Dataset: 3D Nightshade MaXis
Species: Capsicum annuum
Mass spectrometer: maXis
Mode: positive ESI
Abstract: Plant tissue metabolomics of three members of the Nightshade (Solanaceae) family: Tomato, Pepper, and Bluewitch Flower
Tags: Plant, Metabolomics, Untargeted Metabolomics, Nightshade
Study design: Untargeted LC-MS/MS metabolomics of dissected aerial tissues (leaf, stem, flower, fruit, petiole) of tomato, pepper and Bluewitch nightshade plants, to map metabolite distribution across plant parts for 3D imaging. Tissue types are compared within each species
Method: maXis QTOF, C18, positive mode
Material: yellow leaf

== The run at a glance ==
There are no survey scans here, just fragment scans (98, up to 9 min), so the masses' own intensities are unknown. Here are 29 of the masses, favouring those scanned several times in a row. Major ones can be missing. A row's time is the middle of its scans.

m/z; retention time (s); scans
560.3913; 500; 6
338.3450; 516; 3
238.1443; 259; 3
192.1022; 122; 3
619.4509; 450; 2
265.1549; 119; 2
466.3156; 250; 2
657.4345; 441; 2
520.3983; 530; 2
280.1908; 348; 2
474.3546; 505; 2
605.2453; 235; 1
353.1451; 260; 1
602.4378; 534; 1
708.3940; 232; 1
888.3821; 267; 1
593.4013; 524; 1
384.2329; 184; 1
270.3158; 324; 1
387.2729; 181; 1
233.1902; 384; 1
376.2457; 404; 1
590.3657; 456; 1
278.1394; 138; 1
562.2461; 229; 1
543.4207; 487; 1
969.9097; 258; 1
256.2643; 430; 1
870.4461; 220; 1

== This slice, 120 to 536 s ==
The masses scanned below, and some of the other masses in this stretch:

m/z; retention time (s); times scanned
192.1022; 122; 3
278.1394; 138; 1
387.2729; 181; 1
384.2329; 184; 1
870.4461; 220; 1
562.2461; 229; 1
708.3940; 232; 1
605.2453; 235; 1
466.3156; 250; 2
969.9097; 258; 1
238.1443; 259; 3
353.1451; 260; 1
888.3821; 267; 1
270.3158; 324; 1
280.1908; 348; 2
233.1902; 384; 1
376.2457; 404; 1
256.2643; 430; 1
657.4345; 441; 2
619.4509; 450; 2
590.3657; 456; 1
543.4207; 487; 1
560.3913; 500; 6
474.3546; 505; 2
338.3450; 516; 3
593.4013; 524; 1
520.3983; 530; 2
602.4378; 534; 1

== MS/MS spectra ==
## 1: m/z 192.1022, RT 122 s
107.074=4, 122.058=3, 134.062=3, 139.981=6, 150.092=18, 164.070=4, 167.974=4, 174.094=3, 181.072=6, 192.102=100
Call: Composition C11H14NO2+; not identified further.

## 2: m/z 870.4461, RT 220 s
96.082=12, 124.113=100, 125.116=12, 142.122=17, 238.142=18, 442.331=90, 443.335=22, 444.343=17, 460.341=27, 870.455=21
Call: By mass alone: 124.113 C8H14N+, 96.082 C6H10N+.

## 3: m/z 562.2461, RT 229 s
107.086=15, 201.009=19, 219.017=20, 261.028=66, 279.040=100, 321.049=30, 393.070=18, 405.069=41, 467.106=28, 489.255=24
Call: By mass alone: 107.086 C8H11+.

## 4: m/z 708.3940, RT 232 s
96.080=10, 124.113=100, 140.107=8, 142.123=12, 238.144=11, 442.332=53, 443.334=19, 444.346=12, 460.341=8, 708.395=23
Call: Ion formula probably C37H58NO12+.
Peak assignments:
  96.080 C6H10N+
  124.113 C8H14N+
  140.107 C8H14NO+
  142.123 C8H16NO+
  238.144 C13H20NO3+
  442.332 C28H44NO3+
  444.346 C28H46NO3+
  460.341 C28H46NO4+
  708.395 C37H58NO12+ precursor

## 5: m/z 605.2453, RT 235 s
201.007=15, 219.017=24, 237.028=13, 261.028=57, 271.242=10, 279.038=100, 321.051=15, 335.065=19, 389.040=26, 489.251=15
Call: Unassigned.

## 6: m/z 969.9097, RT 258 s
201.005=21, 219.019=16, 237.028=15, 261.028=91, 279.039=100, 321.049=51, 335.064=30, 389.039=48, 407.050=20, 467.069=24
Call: No annotation.

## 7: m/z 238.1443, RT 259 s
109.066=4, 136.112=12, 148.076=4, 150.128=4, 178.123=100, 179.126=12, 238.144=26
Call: Likely formula C13H19NO3 ([M+H]+, ion C13H20NO3+).
Peak assignments:
  109.066 C7H9O+
  136.112 C9H14N+
  148.076 C9H10NO+ (C4H10O2 lost)
  178.123 C11H16NO+ (C2H4O2 lost)
  238.144 C13H20NO3+ precursor

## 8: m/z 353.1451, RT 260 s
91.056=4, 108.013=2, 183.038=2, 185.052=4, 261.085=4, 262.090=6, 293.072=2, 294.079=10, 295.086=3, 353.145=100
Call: Composition C25H22P+; not identified further.

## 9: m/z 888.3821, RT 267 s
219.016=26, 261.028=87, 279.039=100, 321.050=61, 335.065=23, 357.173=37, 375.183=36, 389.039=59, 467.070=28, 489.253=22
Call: Unassigned.

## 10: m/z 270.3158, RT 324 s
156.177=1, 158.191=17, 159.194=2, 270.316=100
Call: Likely Dimethyldioctylammonium, CCCCCCCC[N+](C)(C)CCCCCCCC (C18H40N, [M]+). Class: Organonitrogen compounds.
Peak assignments:
  158.191 C10H24N+
  270.316 C18H40N+ precursor
Chance of each structure for C18H40N [M]+:
  Dimethyldioctylammonium, CCCCCCCC[N+](C)(C)CCCCCCCC: 0.83
  none of these: 0.17

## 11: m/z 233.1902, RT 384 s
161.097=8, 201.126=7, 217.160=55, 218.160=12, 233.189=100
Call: Likely formula C16H24O ([M+H]+, ion C16H25O+).
Peak assignments:
  161.097 C11H13O+ (C5H12 lost)
  217.160 C15H21O+ (CH4 lost)
  233.189 C16H25O+ precursor
Chance of each structure for C16H24O [M+H]+:
  1-(3,5-ditert-butylphenyl)ethanone, CC(=O)c1cc(C(C)(C)C)cc(C(C)(C)C)c1: 0.11
  p-Octylacetophenone, CCCCCCCCc1ccc(C(C)=O)cc1: 0.04
  none of these: 0.85

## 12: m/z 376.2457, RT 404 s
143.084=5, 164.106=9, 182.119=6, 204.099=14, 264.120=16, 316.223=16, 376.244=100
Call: Likely formula C20H35NO4 ([M+Na]+, ion C20H35NNaO4+).
Peak assignments:
  164.106 C10H14NO+
  204.099 C10H15NNaO2+
  264.120 C12H19NNaO4+
  316.223 C18H31NNaO2+ (C2H4O2 lost)
  376.244 C20H35NNaO4+ precursor

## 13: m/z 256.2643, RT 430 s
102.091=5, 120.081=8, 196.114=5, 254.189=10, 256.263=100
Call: Ion formula probably C16H34NO+. A better scan would help confirm this.

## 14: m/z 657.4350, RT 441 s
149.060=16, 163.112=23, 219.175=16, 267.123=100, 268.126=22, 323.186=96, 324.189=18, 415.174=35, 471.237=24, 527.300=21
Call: Tentatively CC(C)(C)c1cc(CCC(=O)OCC(CO)(CO)COC(=O)CCc2cc(C(C)(C)C)c(O)c(C(C)(C)C)c2)cc(C(C)(C)C)c1O (C39H60O8, [M+H]+). Class: Benzene and substituted derivatives.
Peak assignments:
  149.060 C9H9O2+
  163.112 C11H15O+
  219.175 C15H23O+
  267.123 C14H19O5+
  323.186 C18H27O5+
  415.174 C23H27O7+
  471.237 C27H35O7+
  527.300 C31H43O7+
Chance of each structure for C39H60O8 [M+H]+:
  CC(C)(C)c1cc(CCC(=O)OCC(CO)(CO)COC(=O)CCc2cc(C(C)(C)C)c(O)c(C(C)(C)C)c2)cc(C(C)(C)C)c1O: 0.65
  CC(C)(C)c1cc(CCC(=O)OCC(C)(COC(=O)CCc2cc(C(C)(C)C)c(O)c(C(C)(C)C)c2)C(O)O)cc(C(C)(C)C)c1O: 0.07
  none of these: 0.28

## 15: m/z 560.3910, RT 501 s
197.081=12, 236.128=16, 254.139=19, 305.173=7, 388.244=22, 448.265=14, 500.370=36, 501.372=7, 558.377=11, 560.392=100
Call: Likely formula C31H55NO6 ([M+Na]+, ion C31H55NNaO6+).
Peak assignments:
  197.081 C10H13O4+
  236.128 C13H18NO3+
  254.139 C13H20NO4+
  388.244 C21H35NNaO4+
  448.265 C23H39NNaO6+
  500.370 C29H51NNaO4+ (C2H4O2 lost)
  560.392 C31H55NNaO6+ precursor

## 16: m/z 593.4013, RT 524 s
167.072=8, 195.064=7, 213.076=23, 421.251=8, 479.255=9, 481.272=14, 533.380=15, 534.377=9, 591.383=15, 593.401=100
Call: Ion formula probably C32H58NaO8+. A better scan would help confirm this.

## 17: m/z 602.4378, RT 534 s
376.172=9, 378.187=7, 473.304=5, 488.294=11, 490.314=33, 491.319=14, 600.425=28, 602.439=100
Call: Ion formula probably C34H61NNaO6+. A better scan would help confirm this.
Peak assignments:
  376.172 C18H27NNaO6+
  378.187 C18H29NNaO6+
  488.294 C26H43NNaO6+
  490.314 C26H45NNaO6+
  602.439 C34H61NNaO6+ precursor

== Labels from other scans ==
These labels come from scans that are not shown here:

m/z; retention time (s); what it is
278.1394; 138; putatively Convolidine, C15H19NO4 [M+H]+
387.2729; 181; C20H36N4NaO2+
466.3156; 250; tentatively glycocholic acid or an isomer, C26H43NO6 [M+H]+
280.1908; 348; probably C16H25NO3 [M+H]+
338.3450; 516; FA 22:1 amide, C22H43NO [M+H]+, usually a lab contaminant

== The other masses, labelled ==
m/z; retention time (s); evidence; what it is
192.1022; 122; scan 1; probably C11H14NO2+
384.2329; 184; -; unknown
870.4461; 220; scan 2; unknown
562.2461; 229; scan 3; unknown
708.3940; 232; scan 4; tentatively C37H58NO12+
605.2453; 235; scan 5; unknown
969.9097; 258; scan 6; unknown
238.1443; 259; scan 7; probably C13H19NO3 [M+H]+
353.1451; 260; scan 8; probably C25H22P+
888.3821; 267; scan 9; unknown
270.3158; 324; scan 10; likely Dimethyldioctylammonium, C18H40N [M]+, usually a lab contaminant
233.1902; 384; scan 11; probably C16H24O [M+H]+
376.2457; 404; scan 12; probably C20H35NO4 [M+Na]+
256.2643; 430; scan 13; tentatively C16H34NO+
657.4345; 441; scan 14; tentatively CC(C)(C)c1cc(CCC(=O)OCC(CO)(CO)COC(=O)CCc2cc(C(C)(C)C)c(O)c(C(C)(C)C)c2)cc(C(C)(C)C)c1O, C39H60O8 [M+H]+, usually a lab contaminant
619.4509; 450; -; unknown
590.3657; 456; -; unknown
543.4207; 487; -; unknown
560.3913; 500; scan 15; probably C31H55NO6 [M+Na]+
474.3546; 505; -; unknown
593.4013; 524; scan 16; tentatively C32H58NaO8+
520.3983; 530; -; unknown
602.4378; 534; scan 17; tentatively C34H61NNaO6+